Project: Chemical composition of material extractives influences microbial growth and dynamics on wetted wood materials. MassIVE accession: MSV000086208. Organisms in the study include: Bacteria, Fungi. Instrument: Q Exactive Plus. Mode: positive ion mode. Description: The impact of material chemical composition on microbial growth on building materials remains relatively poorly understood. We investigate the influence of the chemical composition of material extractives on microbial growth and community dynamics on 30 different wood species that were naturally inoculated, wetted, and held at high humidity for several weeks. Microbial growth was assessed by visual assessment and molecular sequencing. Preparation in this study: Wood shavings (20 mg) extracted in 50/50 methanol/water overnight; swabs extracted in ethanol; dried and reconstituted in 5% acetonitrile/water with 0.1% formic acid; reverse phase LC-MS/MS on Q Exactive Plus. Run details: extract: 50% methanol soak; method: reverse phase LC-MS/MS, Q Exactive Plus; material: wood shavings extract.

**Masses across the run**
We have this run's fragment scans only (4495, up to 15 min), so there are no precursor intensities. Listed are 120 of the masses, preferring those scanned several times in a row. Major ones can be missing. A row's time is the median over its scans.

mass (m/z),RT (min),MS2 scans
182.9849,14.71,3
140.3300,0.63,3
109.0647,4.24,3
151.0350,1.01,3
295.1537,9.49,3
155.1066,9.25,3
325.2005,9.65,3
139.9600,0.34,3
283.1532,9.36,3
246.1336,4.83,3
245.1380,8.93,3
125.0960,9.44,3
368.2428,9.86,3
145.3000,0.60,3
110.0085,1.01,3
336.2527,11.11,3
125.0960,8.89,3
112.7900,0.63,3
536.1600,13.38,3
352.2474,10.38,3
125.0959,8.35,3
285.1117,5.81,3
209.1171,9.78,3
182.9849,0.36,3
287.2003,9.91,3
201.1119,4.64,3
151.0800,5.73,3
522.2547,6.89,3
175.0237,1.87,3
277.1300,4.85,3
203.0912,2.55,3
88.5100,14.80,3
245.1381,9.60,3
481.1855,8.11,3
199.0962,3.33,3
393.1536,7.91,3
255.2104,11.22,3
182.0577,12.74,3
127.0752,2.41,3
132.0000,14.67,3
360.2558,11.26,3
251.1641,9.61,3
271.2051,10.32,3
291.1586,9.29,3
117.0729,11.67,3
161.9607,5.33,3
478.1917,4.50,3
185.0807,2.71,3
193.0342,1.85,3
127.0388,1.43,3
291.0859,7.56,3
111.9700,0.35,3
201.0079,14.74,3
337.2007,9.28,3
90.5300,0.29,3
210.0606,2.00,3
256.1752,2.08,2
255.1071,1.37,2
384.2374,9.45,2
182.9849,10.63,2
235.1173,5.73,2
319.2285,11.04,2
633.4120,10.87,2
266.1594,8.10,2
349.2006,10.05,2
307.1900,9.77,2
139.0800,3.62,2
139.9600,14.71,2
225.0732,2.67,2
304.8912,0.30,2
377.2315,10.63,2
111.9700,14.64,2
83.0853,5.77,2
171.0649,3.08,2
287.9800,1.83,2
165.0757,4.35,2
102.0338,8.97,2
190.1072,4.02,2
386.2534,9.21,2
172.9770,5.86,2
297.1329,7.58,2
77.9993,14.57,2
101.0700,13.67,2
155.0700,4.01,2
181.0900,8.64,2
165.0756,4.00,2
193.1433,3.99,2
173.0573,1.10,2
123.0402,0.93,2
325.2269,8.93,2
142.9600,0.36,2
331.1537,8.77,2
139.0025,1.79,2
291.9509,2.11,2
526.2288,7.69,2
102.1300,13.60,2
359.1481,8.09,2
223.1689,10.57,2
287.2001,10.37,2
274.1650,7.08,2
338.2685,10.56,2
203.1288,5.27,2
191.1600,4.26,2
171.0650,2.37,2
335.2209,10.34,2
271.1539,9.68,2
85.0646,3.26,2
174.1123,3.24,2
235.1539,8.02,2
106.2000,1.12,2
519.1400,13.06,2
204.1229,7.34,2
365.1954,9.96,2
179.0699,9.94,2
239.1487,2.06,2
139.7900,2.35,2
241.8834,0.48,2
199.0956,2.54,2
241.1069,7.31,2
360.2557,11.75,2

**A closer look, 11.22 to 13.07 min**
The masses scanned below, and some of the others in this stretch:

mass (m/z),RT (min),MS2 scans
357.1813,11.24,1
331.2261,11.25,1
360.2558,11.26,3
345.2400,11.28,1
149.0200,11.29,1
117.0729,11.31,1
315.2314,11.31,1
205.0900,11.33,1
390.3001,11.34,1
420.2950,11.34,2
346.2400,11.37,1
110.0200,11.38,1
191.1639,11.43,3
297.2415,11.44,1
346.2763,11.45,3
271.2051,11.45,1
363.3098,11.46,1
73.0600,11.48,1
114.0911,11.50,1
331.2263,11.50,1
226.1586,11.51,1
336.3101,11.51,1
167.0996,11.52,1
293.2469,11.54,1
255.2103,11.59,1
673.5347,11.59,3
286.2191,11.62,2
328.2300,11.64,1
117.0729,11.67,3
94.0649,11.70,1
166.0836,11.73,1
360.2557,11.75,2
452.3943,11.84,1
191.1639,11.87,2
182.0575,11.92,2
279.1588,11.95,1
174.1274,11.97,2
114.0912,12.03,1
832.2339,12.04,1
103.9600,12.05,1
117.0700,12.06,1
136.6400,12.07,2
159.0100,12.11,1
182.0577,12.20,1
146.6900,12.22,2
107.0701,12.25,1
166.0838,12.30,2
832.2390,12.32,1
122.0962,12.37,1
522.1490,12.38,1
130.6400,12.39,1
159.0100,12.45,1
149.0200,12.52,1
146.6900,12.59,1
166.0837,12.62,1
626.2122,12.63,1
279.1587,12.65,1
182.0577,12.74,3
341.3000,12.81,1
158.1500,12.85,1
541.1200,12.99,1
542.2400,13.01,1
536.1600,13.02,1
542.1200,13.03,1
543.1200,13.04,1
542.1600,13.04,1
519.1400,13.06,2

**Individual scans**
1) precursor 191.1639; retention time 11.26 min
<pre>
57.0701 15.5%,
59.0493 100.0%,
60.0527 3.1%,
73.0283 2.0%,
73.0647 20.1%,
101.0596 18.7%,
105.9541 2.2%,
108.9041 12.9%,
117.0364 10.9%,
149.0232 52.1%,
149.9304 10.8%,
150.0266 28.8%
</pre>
Fragment formulas: 73.0647 C4H9O+, 59.0493 C3H7O+. Ion C10H23O3+, likely [M+H]+ of C10H22O3; structure open. Confidence 0.97. Class: Organooxygen compounds.
Structure candidates for C10H22O3 [M+H]+, most likely first:
  1-(1-butoxypropan-2-yloxy)propan-2-ol, CCCCOCC(C)OCC(C)O, p=17%
  3-(3-butoxypropoxy)propan-1-ol, CCCCOCCCOCCCO (in silico), p=3%
  not listed, p=80%

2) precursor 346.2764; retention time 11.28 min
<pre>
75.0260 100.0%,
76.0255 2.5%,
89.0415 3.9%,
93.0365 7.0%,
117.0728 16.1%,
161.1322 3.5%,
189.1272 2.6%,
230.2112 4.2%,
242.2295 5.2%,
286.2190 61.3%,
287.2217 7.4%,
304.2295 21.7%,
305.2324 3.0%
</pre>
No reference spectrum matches. Ranked ion formulas (unconfirmed): C19H40NO2S+, score 0.17. Neutral losses: C3H6 to 304.2295.

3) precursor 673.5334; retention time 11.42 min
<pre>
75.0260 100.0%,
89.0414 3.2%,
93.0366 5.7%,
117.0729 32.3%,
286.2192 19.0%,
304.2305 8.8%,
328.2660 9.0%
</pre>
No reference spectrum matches. Ranked ion formulas (unconfirmed): C41H73N2O3S+, score 0.09.

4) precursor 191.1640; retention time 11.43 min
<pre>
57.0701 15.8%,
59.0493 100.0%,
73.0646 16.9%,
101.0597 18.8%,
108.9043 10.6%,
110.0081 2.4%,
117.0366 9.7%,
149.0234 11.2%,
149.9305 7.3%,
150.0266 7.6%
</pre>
Fragment formulas: 101.0597 C5H9O2+, 73.0646 C4H9O+, 59.0493 C3H7O+. Ion C10H23O3+, likely [M+H]+ of C10H22O3; structure open. Confidence 0.97.
Structure candidates for C10H22O3 [M+H]+, most likely first:
  1-(1-butoxypropan-2-yloxy)propan-2-ol, CCCCOCC(C)OCC(C)O, p=17%
  3-(3-butoxypropoxy)propan-1-ol, CCCCOCCCOCCCO (in silico), p=3%
  not listed, p=80%

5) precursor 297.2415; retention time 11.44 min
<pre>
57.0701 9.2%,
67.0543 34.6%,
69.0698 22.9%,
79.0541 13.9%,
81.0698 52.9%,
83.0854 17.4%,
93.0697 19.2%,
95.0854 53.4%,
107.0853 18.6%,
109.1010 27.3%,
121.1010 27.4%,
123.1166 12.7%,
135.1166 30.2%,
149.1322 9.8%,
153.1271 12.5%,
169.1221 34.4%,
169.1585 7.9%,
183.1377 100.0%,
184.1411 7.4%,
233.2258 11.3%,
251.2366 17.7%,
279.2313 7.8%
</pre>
Assigned ions: 183.1377 C11H19O2+, 95.0854 C7H11+, 81.0698 C6H9+, 67.0543 C5H7+. The ion is C18H33O3+. Confidence 1.00.

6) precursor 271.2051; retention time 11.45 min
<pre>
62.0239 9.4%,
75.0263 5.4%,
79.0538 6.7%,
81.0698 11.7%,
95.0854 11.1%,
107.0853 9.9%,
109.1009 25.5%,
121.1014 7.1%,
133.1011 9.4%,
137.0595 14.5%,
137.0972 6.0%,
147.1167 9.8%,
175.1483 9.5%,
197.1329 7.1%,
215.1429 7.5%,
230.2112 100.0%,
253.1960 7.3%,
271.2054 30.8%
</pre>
Peaks explained: 109.1009 C8H13+, 95.0854 C7H11+, 81.0698 C6H9+. Ion formula probably C19H27O+. Much of the strong signal is not assigned to this ion.

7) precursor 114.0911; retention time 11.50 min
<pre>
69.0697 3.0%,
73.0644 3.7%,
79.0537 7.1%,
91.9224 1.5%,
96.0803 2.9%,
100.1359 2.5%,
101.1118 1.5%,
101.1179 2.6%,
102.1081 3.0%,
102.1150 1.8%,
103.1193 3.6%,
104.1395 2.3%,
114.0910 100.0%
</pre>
The ion is C6H12NO+.

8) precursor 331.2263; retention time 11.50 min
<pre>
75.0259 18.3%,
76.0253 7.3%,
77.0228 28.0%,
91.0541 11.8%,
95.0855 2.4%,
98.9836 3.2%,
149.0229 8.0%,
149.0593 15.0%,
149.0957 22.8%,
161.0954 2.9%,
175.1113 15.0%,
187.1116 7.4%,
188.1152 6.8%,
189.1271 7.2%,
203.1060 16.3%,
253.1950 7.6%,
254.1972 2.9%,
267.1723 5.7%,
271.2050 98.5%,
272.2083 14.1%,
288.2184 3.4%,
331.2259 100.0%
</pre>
Fragments: 271.2050 C19H27O+, 77.0228 C2H5O3+. The ion is C21H31O3+. Confidence 0.99.
Structure candidates for C21H30O3 [M+H]+, most likely first:
  CC(=O)OC1CCC2(C)C(CCC3C4=CCC(=O)C4(C)CCC32)C1, p=9%
  CC(=O)OC1CCC2(C)C(CCC3C4=CC(=O)CC4(C)CCC32)C1, p=8%
  Trestolone acetate, CC(=O)OC1CCC2C3C(C)CC4=CC(=O)CCC4C3CCC12C, p=7%
  15-Oxo-kaur-16-en-19-oic acid methyl ester, C=C1C(=O)C23CCC4C(C)(C(=O)OC)CCCC4(C)C2CCC1C3, p=5%
  C=C1C(=O)C23CCC1CC2C1(C)CCCC(C)(C(=O)OC)C1CC3, p=3%
  not listed, p=68%

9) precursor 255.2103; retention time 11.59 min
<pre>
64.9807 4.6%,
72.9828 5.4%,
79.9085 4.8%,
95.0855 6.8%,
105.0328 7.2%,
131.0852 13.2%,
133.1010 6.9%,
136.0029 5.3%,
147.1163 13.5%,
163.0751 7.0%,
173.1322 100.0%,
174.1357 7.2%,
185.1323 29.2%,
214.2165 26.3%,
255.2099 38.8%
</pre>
The ion is C19H27+. Confidence 1.00.

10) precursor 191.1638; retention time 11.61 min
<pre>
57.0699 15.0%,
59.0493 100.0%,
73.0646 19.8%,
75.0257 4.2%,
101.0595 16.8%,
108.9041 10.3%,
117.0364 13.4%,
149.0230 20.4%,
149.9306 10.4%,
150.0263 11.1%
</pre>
Fragments: 101.0595 C5H9O2+, 73.0646 C4H9O+, 59.0493 C3H7O+, 57.0699 C4H9+. Ion C10H23O3+, likely [M+H]+ of C10H22O3; structure open. Confidence 0.97. Class: Organooxygen compounds.
Structure candidates for C10H22O3 [M+H]+, most likely first:
  1-(1-butoxypropan-2-yloxy)propan-2-ol, CCCCOCC(C)OCC(C)O, p=17%
  3-(3-butoxypropoxy)propan-1-ol, CCCCOCCCOCCCO (in silico), p=3%
  not listed, p=80%

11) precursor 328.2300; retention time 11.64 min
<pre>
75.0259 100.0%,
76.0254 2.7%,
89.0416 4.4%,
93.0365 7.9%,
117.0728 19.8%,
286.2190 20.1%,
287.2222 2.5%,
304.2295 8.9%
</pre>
Ion formula probably C18H34NO2S+. Confidence 0.79.

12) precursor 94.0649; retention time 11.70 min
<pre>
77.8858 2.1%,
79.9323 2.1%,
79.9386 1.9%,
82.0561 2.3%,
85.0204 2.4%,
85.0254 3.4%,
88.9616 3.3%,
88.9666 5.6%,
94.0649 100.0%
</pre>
Ion formula probably C6H8N+.

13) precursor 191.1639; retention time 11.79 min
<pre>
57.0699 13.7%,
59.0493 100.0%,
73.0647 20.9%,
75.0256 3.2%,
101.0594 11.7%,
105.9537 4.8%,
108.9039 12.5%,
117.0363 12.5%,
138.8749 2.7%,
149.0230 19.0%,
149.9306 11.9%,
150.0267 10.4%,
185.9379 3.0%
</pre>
Assigned ions: 101.0594 C5H9O2+, 73.0647 C4H9O+, 59.0493 C3H7O+, 57.0699 C4H9+. Ion C10H23O3+, likely [M+H]+ of C10H22O3; structure open. Confidence 0.97.
Structure candidates for C10H22O3 [M+H]+, most likely first:
  1-(1-butoxypropan-2-yloxy)propan-2-ol, CCCCOCC(C)OCC(C)O, p=17%
  3-(3-butoxypropoxy)propan-1-ol, CCCCOCCCOCCCO (in silico), p=3%
  not listed, p=80%

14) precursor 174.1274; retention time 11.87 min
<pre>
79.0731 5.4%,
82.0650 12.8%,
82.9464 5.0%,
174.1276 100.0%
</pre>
Ion C12H16N+, likely [M+H]+ of C12H15N; structure open. Confidence 0.91.

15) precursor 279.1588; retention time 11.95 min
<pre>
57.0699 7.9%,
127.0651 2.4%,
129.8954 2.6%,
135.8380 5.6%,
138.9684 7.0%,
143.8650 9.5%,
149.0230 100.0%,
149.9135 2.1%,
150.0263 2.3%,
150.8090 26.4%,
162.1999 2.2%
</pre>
Peaks explained: 149.0230 C8H5O3+, 57.0699 C4H9+. Ion C16H23O4+, likely [M+H]+ of C16H22O4; structure open. Confidence 0.91.
Structure candidates for C16H22O4 [M+H]+, most likely first:
  Dibutyl phthalate, CCCCOC(=O)c1ccccc1C(=O)OCCCC, p=34%
  Diisobutyl phthalate, CC(C)COC(=O)c1ccccc1C(=O)OCC(C)C, p=9%
  MEHP, CCCCC(CC)COC(=O)c1ccccc1C(=O)O, p=4%
  Octyl hydrogen phthalate, CCCCCCCCOC(=O)c1ccccc1C(=O)O, p=3%
  not listed, p=50%

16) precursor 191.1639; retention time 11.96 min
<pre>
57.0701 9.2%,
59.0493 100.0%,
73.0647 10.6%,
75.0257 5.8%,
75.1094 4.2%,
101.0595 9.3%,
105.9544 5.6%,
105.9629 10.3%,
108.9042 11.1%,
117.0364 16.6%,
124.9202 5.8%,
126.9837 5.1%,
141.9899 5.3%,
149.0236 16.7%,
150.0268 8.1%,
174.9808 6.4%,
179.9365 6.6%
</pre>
Fragments: 101.0595 C5H9O2+, 73.0647 C4H9O+, 59.0493 C3H7O+. Ion C10H23O3+, likely [M+H]+ of C10H22O3; structure open. Confidence 0.94. Class: Organooxygen compounds.
Structure candidates for C10H22O3 [M+H]+, most likely first:
  1-(1-butoxypropan-2-yloxy)propan-2-ol, CCCCOCC(C)OCC(C)O, p=17%
  3-(3-butoxypropoxy)propan-1-ol, CCCCOCCCOCCCO (in silico), p=3%
  not listed, p=80%

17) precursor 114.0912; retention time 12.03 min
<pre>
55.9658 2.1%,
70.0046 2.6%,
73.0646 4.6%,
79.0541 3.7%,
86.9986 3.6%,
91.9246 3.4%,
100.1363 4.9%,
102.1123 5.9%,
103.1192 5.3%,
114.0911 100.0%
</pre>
Fragments: 79.0541 C6H7+, 73.0646 C4H9O+. Ion formula probably C6H12NO+.

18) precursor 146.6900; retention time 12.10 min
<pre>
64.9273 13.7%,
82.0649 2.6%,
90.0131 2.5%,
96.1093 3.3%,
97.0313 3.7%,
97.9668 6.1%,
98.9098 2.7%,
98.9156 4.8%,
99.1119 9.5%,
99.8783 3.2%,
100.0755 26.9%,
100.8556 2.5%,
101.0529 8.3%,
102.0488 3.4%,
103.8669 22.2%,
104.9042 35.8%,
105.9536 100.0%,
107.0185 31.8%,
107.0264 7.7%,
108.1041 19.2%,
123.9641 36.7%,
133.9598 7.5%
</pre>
Reads as inorganic or metal-containing ion. Confidence 0.80.

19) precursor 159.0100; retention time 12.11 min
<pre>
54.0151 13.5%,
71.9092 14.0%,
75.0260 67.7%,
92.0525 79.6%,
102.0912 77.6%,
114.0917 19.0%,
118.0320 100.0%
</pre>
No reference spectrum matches. No formula scored well.

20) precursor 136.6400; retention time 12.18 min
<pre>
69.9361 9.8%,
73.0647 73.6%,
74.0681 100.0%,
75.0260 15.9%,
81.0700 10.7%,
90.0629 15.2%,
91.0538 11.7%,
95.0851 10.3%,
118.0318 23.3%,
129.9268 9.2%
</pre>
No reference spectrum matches. No formula scored well.

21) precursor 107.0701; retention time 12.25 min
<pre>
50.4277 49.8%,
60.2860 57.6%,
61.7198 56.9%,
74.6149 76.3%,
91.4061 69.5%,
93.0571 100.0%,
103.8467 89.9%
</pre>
Ion formula probably C4H11O3+. This ion alone may not settle the call. Much of the strong signal is not assigned to this ion.

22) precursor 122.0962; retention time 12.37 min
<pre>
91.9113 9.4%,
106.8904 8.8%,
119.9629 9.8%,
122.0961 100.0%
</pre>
The ion is C8H12N+.

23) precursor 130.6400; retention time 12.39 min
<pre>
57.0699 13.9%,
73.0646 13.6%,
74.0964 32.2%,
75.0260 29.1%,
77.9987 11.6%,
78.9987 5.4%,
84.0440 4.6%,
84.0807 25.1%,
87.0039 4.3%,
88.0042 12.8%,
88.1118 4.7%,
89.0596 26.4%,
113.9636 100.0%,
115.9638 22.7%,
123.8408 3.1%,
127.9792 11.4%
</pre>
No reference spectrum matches. No formula scored well.

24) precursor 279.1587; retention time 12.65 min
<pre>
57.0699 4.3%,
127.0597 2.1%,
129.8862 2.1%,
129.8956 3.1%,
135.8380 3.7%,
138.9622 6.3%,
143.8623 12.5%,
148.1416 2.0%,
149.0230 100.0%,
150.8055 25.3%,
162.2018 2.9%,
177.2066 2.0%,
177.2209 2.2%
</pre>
Assigned product ions: 149.0230 C8H5O3+, 57.0699 C4H9+. Ion C16H23O4+, likely [M+H]+ of C16H22O4; structure open. Confidence 0.91. Class: Benzene and substituted derivatives.
Structure candidates for C16H22O4 [M+H]+, most likely first:
  Dibutyl phthalate, CCCCOC(=O)c1ccccc1C(=O)OCCCC, p=43%
  Diisobutyl phthalate, CC(C)COC(=O)c1ccccc1C(=O)OCC(C)C, p=8%
  Octyl hydrogen phthalate, CCCCCCCCOC(=O)c1ccccc1C(=O)O, p=5%
  not listed, p=44%

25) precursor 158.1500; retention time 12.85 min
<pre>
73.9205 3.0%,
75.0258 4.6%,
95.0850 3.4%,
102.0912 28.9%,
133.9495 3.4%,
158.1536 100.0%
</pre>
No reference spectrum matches. No formula scored well.

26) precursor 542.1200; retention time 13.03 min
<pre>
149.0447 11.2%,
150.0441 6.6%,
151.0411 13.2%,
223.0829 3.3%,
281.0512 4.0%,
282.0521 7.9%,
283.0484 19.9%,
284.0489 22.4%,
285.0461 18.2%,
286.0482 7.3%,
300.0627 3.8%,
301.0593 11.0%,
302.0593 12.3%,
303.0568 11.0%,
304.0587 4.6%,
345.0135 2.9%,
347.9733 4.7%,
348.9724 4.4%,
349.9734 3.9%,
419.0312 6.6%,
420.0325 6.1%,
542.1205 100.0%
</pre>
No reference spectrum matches. Ranked ion formulas (unconfirmed): C23H25N3NaO9S+, score 0.16.

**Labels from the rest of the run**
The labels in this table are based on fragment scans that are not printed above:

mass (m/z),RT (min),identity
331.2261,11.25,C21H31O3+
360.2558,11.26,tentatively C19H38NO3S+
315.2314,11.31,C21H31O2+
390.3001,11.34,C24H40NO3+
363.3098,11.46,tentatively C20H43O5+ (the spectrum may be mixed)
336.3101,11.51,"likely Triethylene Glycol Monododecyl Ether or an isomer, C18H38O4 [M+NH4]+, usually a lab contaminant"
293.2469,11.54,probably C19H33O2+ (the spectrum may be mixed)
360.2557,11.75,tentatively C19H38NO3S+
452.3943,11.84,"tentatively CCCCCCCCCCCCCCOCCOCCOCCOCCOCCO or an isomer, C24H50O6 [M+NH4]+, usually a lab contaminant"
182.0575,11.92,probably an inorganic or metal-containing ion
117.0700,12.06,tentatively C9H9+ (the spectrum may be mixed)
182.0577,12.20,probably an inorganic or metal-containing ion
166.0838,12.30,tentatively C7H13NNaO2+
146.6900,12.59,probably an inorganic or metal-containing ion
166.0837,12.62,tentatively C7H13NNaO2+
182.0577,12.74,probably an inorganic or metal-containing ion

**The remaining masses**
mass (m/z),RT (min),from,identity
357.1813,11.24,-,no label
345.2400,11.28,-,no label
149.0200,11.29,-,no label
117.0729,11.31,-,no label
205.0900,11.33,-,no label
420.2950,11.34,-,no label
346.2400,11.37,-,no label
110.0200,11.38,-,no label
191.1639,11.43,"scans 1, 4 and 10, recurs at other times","probably C10H22O3 [M+H]+ (perhaps background, or a peak's tail)"
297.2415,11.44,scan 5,C18H33O3+
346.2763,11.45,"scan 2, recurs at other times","no label (perhaps background, or a peak's tail)"
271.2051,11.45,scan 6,tentatively C19H27O+ (the spectrum may be mixed)
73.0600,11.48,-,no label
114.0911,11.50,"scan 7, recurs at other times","probably C6H12NO+ (perhaps background, or a peak's tail)"
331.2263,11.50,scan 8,C21H31O3+
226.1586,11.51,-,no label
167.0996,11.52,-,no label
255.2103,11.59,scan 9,C19H27+
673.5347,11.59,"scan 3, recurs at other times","no label (perhaps background, or a peak's tail)"
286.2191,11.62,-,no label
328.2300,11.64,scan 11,tentatively C18H34NO2S+
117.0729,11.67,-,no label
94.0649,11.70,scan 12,tentatively C6H8N+
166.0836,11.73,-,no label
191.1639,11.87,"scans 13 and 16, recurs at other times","probably C10H22O3 [M+H]+ (perhaps background, or a peak's tail)"
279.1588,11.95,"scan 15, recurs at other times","probably C16H22O4 [M+H]+ (perhaps background, or a peak's tail)"
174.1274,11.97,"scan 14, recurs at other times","probably C12H15N [M+H]+ (perhaps background, or a peak's tail)"
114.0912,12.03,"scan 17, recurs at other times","tentatively C6H12NO+ (perhaps background, or a peak's tail)"
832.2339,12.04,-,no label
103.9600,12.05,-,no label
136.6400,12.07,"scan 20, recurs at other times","no label (perhaps background, or a peak's tail)"
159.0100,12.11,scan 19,no label
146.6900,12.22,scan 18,probably an inorganic or metal-containing ion
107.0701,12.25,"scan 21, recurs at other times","tentatively C4H11O3+ (the spectrum may be mixed) (perhaps background, or a peak's tail)"
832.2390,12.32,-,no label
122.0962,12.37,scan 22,probably C8H12N+
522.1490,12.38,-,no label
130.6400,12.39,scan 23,no label
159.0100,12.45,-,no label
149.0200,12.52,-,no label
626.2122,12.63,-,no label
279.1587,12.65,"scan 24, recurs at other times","probably C16H22O4 [M+H]+ (perhaps background, or a peak's tail)"
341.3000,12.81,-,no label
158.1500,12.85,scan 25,no label
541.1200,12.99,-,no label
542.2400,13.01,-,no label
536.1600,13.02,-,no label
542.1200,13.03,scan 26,no label
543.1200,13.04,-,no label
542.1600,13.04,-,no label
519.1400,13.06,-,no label